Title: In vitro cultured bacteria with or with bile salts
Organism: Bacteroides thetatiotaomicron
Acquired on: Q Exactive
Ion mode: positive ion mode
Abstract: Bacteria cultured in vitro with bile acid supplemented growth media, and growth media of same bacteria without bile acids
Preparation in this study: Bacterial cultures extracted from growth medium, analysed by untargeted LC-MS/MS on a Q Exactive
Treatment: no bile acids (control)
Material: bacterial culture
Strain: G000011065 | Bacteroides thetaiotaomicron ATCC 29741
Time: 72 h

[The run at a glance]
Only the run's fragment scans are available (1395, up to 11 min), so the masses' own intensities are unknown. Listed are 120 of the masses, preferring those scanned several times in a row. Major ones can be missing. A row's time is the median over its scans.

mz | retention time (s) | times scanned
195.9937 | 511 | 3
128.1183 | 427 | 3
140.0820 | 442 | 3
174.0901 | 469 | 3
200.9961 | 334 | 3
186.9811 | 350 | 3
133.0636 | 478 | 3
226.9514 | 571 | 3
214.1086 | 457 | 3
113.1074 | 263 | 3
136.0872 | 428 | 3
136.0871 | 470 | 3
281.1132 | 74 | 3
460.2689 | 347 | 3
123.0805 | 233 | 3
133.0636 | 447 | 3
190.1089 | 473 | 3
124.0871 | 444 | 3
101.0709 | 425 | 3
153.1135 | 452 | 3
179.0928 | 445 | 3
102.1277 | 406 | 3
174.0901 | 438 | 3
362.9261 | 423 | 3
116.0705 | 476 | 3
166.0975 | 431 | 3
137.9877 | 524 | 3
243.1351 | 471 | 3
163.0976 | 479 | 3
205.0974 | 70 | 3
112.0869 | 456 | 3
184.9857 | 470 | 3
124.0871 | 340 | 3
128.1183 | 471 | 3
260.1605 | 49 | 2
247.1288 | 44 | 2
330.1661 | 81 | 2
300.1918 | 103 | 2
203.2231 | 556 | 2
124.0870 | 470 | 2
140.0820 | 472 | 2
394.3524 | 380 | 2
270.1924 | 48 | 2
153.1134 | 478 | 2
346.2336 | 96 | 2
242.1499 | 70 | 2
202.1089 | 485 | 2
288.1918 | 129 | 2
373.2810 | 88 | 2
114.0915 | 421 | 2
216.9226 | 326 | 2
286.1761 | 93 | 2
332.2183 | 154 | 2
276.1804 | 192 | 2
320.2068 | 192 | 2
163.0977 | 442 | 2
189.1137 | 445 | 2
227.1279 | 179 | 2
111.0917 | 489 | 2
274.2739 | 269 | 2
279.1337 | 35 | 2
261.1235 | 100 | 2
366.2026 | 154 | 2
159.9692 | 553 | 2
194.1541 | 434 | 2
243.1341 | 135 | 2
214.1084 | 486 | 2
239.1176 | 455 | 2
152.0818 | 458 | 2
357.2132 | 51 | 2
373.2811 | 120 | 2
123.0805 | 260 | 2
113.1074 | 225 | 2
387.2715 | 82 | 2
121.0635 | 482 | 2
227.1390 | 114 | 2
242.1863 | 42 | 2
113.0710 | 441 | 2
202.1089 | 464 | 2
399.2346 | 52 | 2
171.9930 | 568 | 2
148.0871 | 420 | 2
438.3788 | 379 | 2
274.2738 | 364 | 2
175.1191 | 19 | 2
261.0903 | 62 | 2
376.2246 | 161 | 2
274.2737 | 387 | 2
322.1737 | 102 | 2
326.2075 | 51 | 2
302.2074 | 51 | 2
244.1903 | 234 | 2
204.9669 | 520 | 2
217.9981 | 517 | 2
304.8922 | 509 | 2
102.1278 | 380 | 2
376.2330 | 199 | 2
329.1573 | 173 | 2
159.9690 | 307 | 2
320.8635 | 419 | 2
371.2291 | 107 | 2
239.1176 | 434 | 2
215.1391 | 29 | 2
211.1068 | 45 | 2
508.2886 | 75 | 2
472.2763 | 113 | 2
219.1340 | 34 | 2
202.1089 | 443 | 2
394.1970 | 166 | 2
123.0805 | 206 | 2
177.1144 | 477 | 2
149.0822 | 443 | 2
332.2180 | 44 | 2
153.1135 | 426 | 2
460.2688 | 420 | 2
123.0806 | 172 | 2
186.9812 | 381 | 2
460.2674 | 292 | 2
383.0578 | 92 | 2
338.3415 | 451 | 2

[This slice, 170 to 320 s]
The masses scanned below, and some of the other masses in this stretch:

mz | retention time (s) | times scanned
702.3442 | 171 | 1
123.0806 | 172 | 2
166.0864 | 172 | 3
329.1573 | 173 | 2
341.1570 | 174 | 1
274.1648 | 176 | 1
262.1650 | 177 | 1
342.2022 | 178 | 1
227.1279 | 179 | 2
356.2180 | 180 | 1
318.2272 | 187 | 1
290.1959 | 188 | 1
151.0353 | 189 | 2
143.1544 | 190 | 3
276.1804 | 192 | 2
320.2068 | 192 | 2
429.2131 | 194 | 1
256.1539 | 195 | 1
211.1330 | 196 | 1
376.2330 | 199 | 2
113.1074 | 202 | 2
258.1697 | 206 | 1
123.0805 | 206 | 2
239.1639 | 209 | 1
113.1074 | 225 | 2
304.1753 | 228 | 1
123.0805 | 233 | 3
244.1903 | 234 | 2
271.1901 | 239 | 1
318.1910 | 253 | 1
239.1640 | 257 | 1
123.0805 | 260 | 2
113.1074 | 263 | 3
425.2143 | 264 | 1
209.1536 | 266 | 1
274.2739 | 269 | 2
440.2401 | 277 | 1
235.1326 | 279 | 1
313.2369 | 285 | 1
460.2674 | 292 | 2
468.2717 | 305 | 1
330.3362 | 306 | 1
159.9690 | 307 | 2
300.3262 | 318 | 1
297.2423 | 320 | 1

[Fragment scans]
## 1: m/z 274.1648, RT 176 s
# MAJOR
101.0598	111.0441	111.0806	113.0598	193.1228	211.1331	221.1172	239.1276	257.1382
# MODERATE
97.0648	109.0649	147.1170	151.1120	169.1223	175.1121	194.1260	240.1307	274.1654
Ion formula C13H24NO5+; adduct and structure open. Estimated probability 1.00.
Peak assignments: 274.1654 C13H24NO5+ precursor | 257.1382 C13H21O5+ (NH3 lost) | 239.1276 C13H19O4+ (H2O + NH3 lost) | 221.1172 C13H17O3+ (2 H2O + NH3 lost) | 211.1331 C12H19O3+ (CH5NO2 lost) | 193.1228 C12H17O2+ | 175.1121 C12H15O+ | 169.1223 C10H17O2+ | 151.1120 C10H15O+ | 147.1170 C11H15+ | 113.0598 C6H9O2+ | 111.0806 C7H11O+ | 111.0441 C6H7O2+ | 109.0649 C7H9O+ | 101.0598 C5H9O2+ | 97.0648 C6H9O+

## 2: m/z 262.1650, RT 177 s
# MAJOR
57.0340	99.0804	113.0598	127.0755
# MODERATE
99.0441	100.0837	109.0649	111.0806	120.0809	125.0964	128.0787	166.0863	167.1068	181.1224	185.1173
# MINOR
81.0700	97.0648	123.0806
Likely formula C12H20O5 ([M+NH4]+, ion C12H24NO5+). Estimated probability 0.95.
Peak assignments: 185.1173 C10H17O3+ (C2H7NO2 lost) | 181.1224 C11H17O2+ | 167.1068 C10H15O2+ | 166.0863 C9H12NO2+ | 127.0755 C7H11O2+ | 125.0964 C8H13O+ | 113.0598 C6H9O2+ | 111.0806 C7H11O+ | 109.0649 C7H9O+ | 99.0804 C6H11O+ | 99.0441 C5H7O2+ | 97.0648 C6H9O+ | 81.0700 C6H9+ | 57.0340 C3H5O+

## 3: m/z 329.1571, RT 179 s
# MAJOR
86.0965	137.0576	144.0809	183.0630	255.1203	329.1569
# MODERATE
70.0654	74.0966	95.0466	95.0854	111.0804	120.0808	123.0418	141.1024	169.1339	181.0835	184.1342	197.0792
By mass alone: 169.1339 C9H17N2O+, 144.0809 C10H10N+, 141.1024 C7H13N2O+, 120.0808 C8H10N+, 111.0804 C7H11O+, 95.0854 C7H11+, 86.0965 C5H12N+, 74.0966 C4H12N+, 70.0654 C4H8N+. Often a marker: 120.0808 (phenylalanine immonium), 86.0965 (leucine or isoleucine immonium), 70.0654 (proline immonium); isomers are possible. Tentative formulas, best first: C12H21N6O5+, score 0.13.

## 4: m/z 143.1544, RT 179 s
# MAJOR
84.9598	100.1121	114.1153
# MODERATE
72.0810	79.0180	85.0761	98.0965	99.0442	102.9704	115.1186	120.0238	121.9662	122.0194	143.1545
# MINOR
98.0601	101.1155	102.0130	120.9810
Likely formula C8H18N2 ([M+H]+, ion C8H19N2+). Estimated probability 0.74.
Peak assignments: 143.1545 C8H19N2+ precursor | 100.1121 C6H14N+ (C2H5N lost) | 98.0965 C6H12N+ (C2H7N lost) | 85.0761 C4H9N2+ (C4H10 lost) | 72.0810 C4H10N+ (C4H9N lost)

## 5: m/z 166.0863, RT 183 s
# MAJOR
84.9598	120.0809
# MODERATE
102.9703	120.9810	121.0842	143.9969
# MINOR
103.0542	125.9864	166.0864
Ion formula C9H12NO2+; adduct and structure open. This scan alone may not settle the call. Much of the strong signal is not assigned to this ion.

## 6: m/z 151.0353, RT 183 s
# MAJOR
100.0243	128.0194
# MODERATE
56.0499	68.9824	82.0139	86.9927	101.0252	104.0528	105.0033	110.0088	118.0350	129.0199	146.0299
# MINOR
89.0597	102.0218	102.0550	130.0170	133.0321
Reads as magnesium adduct ion (MgC5H7N2O2+). Estimated probability 0.79.

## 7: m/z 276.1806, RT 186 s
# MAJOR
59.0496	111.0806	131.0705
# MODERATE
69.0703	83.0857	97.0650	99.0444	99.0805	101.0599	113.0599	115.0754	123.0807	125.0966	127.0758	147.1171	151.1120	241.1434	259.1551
Ion formula C13H26NO5+; adduct and structure open. Estimated probability 0.97.
Peak assignments: 259.1551 C13H23O5+ (NH3 lost) | 241.1434 C13H21O4+ (H2O + NH3 lost) | 151.1120 C10H15O+ | 147.1171 C11H15+ | 131.0705 C6H11O3+ | 127.0758 C7H11O2+ | 125.0966 C8H13O+ | 123.0807 C8H11O+ | 115.0754 C6H11O2+ | 113.0599 C6H9O2+ | 111.0806 C7H11O+ | 101.0599 C5H9O2+ | 99.0805 C6H11O+ | 99.0444 C5H7O2+ | 97.0650 C6H9O+ | 83.0857 C6H11+ | 69.0703 C5H9+ | 59.0496 C3H7O+

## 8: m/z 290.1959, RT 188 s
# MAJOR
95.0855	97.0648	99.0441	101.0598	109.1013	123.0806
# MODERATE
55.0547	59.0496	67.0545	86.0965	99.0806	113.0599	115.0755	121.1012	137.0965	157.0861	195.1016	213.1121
Ion formula C14H28NO5+; adduct and structure open. This scan alone may not settle the call. Estimated probability 0.92.
Peak assignments: 213.1121 C11H17O4+ | 195.1016 C11H15O3+ | 157.0861 C8H13O3+ | 137.0965 C9H13O+ | 123.0806 C8H11O+ | 121.1012 C9H13+ | 115.0755 C6H11O2+ | 113.0599 C6H9O2+ | 109.1013 C8H13+ | 101.0598 C5H9O2+ | 99.0806 C6H11O+ | 99.0441 C5H7O2+ | 97.0648 C6H9O+ | 95.0855 C7H11+ | 67.0545 C5H7+ | 59.0496 C3H7O+ | 55.0547 C4H7+

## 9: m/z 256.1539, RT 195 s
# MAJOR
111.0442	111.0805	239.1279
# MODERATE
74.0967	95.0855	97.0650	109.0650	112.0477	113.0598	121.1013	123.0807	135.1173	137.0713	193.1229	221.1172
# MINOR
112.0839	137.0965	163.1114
Ion formula C13H22NO4+; adduct and structure open. Estimated probability 1.00.
Peak assignments: 239.1279 C13H19O4+ (NH3 lost) | 221.1172 C13H17O3+ (H2O + NH3 lost) | 193.1229 C12H17O2+ (CH5NO2 lost) | 163.1114 C11H15O+ (C2H7NO3 lost) | 137.0965 C9H13O+ | 135.1173 C10H15+ | 123.0807 C8H11O+ | 121.1013 C9H13+ | 113.0598 C6H9O2+ | 111.0805 C7H11O+ | 111.0442 C6H7O2+ | 109.0650 C7H9O+ | 97.0650 C6H9O+ | 95.0855 C7H11+

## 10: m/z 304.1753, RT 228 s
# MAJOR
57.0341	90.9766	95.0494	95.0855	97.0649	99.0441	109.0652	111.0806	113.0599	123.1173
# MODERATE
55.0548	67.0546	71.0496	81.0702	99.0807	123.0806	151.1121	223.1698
Ion formula probably C14H26NO6+. Estimated probability 0.77.
Peak assignments: 151.1121 C10H15O+ | 123.1173 C9H15+ | 123.0806 C8H11O+ | 113.0599 C6H9O2+ | 111.0806 C7H11O+ | 109.0652 C7H9O+ | 99.0807 C6H11O+ | 99.0441 C5H7O2+ | 97.0649 C6H9O+ | 95.0855 C7H11+ | 95.0494 C6H7O+ | 81.0702 C6H9+ | 71.0496 C4H7O+ | 67.0546 C5H7+ | 57.0341 C3H5O+ | 55.0548 C4H7+

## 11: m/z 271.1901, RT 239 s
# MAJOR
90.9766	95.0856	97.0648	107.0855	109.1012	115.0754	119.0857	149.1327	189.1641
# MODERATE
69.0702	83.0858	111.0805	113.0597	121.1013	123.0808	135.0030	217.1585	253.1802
Likely formula C15H26O4 ([M+H]+, ion C15H27O4+). Estimated probability 0.84.
Peak assignments: 253.1802 C15H25O3+ (H2O lost) | 217.1585 C15H21O+ (3 H2O lost) | 189.1641 C14H21+ | 149.1327 C11H17+ | 123.0808 C8H11O+ | 121.1013 C9H13+ | 119.0857 C9H11+ | 115.0754 C6H11O2+ | 113.0597 C6H9O2+ | 111.0805 C7H11O+ | 109.1012 C8H13+ | 107.0855 C8H11+ | 97.0648 C6H9O+ | 95.0856 C7H11+ | 83.0858 C6H11+ | 69.0702 C5H9+

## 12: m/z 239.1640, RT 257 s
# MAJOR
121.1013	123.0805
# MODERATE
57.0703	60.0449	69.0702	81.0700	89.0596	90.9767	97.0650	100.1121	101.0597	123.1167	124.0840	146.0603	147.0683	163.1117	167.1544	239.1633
Likely formula C14H22O3 ([M+H]+, ion C14H23O3+). Estimated probability 0.88.
Peak assignments: 239.1633 C14H23O3+ precursor | 163.1117 C11H15O+ (C3H8O2 lost) | 123.1167 C9H15+ | 123.0805 C8H11O+ | 121.1013 C9H13+ | 101.0597 C5H9O2+ | 97.0650 C6H9O+ | 81.0700 C6H9+ | 69.0702 C5H9+ | 57.0703 C4H9+

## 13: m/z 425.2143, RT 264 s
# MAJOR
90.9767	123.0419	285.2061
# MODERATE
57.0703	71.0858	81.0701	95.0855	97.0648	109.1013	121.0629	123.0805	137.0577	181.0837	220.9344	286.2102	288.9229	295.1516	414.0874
Ion formula probably C20H34NaO8+. Estimated probability 0.60.
Peak assignments: 295.1516 C14H24NaO5+ | 285.2061 C16H29O4+ | 181.0837 C8H14NaO3+ | 137.0577 C6H10NaO2+ | 123.0805 C8H11O+ | 123.0419 C5H8NaO2+ | 121.0629 C6H10NaO+ | 109.1013 C8H13+ | 97.0648 C6H9O+ | 95.0855 C7H11+ | 81.0701 C6H9+ | 71.0858 C5H11+ | 57.0703 C4H9+

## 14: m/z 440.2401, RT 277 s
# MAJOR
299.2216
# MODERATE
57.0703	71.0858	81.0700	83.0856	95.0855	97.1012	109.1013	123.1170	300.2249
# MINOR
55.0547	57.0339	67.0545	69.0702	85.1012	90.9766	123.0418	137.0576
Ion formula C19H39NO8P+; adduct and structure open. Estimated probability 0.99. Likely class: Glycerophospholipids.
Peak assignments: 299.2216 C17H31O4+ | 123.1170 C9H15+ | 109.1013 C8H13+ | 97.1012 C7H13+ | 95.0855 C7H11+ | 85.1012 C6H13+ | 83.0856 C6H11+ | 81.0700 C6H9+ | 71.0858 C5H11+ | 67.0545 C5H7+ | 57.0703 C4H9+

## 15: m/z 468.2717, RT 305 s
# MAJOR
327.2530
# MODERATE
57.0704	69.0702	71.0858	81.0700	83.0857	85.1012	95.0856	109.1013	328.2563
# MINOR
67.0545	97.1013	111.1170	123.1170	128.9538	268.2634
Ion formula C21H43NO8P+; adduct and structure open. Estimated probability 1.00. Likely class: Glycerophospholipids.
Peak assignments: 327.2530 C19H35O4+ | 123.1170 C9H15+ | 111.1170 C8H15+ | 109.1013 C8H13+ | 97.1013 C7H13+ | 95.0856 C7H11+ | 85.1012 C6H13+ | 83.0857 C6H11+ | 81.0700 C6H9+ | 71.0858 C5H11+ | 69.0702 C5H9+ | 57.0704 C4H9+

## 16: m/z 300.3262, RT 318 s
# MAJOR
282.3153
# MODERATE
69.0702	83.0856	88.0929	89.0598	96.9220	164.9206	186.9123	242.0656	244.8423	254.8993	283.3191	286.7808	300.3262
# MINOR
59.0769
Neutral losses: H2O to 282.3153. Tentative formulas, best first: C19H42NO+, score 0.88. If right, neutral C19H41NO, [M+H]+. Under C19H42NO+: assigned ions: 282.3153 C19H40N+, 83.0856 C6H11+, 69.0702 C5H9+.

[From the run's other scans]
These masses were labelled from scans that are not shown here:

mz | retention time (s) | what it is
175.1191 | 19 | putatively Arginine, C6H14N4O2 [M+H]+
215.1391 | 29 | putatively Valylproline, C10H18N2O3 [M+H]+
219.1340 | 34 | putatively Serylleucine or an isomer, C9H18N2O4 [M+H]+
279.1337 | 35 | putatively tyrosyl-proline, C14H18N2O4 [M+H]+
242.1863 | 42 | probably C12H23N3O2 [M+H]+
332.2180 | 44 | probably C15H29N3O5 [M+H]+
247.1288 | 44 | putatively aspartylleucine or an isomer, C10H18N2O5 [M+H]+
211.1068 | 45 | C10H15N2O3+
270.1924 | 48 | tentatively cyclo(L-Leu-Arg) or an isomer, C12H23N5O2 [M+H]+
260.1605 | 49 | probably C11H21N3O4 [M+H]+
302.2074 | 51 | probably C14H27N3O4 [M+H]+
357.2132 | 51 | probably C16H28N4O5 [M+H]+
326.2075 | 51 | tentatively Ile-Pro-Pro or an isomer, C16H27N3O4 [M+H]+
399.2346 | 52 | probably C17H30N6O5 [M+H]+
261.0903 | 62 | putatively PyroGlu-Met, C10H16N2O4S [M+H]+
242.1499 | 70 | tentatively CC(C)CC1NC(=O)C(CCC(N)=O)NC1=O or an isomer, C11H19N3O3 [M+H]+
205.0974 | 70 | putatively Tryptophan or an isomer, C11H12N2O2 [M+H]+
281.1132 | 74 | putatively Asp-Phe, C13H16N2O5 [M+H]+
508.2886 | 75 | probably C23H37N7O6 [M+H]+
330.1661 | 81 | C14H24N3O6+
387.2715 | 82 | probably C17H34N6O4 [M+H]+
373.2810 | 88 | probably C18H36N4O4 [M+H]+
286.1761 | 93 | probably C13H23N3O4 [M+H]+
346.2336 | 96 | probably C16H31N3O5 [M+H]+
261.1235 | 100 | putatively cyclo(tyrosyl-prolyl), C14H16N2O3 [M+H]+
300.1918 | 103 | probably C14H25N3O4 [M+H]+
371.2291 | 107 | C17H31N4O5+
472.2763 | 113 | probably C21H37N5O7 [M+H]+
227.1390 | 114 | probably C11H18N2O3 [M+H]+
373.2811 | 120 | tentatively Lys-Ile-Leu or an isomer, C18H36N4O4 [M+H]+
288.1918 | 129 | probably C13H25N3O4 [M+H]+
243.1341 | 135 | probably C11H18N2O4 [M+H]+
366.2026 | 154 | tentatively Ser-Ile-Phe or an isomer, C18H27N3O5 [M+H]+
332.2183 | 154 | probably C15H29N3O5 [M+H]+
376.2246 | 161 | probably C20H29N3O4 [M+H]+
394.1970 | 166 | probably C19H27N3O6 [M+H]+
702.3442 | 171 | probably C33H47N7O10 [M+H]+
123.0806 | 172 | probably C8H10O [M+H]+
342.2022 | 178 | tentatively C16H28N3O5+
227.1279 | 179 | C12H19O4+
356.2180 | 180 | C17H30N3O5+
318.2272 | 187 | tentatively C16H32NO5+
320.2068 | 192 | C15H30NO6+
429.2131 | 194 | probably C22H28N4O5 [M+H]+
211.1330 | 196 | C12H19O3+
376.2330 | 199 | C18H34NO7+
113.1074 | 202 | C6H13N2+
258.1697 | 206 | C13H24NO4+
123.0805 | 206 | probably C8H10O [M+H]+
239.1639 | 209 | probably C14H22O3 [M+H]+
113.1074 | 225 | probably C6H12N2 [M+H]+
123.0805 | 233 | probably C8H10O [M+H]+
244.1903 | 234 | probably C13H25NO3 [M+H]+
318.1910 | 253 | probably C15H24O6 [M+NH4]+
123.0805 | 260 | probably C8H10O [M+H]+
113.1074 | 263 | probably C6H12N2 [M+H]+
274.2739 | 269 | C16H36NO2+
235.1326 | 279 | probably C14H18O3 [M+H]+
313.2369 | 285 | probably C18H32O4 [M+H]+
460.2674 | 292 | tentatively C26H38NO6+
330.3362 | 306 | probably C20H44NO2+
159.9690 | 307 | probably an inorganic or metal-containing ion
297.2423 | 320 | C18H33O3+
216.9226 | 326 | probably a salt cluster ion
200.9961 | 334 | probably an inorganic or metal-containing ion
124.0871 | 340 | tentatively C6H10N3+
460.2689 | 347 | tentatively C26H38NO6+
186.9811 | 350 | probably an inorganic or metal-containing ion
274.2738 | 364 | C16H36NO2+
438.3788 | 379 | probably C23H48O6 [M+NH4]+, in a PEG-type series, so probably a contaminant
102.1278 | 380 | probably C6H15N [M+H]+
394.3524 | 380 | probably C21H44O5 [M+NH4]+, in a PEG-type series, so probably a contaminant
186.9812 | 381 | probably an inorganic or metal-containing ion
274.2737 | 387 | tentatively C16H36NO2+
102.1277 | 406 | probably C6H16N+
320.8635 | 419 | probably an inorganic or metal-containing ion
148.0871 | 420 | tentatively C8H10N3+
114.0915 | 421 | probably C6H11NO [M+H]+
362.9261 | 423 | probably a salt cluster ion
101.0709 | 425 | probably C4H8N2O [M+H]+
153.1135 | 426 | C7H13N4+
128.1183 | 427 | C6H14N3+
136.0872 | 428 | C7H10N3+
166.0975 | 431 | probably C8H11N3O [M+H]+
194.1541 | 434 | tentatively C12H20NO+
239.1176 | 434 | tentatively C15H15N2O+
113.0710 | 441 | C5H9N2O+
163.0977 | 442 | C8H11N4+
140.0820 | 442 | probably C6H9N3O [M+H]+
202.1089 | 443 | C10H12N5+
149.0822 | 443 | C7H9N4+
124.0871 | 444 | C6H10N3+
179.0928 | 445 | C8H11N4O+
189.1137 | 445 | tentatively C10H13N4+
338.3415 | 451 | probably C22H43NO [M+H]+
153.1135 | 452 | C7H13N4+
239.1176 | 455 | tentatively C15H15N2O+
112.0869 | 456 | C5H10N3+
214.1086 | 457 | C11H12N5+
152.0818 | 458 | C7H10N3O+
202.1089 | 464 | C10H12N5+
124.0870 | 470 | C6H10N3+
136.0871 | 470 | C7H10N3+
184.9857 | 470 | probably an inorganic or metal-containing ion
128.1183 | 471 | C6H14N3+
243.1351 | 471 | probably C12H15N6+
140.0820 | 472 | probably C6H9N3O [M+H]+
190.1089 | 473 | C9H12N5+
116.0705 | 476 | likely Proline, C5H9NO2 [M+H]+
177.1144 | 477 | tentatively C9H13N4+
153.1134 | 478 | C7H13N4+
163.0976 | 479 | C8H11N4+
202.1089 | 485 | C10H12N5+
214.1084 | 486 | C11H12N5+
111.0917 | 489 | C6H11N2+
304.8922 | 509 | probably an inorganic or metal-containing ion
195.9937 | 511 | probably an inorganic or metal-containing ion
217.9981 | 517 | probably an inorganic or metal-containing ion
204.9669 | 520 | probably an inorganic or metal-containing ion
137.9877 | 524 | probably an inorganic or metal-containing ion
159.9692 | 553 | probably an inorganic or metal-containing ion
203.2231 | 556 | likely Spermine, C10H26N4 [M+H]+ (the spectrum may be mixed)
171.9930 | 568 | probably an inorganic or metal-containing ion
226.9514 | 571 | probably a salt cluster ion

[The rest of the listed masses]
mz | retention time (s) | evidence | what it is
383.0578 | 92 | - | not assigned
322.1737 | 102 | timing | probably [M+Na]+ of the molecule that gives 300.1918 (C14H25N3O4)
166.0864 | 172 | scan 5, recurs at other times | probably C9H12NO2+ (the spectrum may be mixed) (perhaps background, or a peak's tail)
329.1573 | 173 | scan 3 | not assigned
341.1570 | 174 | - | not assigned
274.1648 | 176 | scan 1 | C13H24NO5+
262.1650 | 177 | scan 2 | probably C12H20O5 [M+NH4]+
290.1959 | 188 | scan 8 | probably C14H28NO5+
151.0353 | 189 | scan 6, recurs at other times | probably a magnesium adduct ion (perhaps background, or a peak's tail)
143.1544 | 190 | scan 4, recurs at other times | probably C8H18N2 [M+H]+ (perhaps background, or a peak's tail)
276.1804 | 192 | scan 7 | C13H26NO5+
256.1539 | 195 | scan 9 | C13H22NO4+
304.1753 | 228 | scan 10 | tentatively C14H26NO6+
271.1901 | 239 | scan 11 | probably C15H26O4 [M+H]+
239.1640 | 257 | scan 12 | probably C14H22O3 [M+H]+
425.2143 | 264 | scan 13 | tentatively C20H34NaO8+
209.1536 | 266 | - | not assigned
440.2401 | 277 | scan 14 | C19H39NO8P+
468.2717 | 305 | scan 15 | C21H43NO8P+
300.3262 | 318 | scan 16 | not assigned
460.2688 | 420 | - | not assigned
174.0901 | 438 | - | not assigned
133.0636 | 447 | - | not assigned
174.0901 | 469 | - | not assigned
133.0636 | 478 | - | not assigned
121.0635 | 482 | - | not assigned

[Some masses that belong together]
- At 103 s, 2 masses probably come from one molecule, C14H25N3O4: 300.1918 [M+H]+ and 322.1737 [M+Na]+.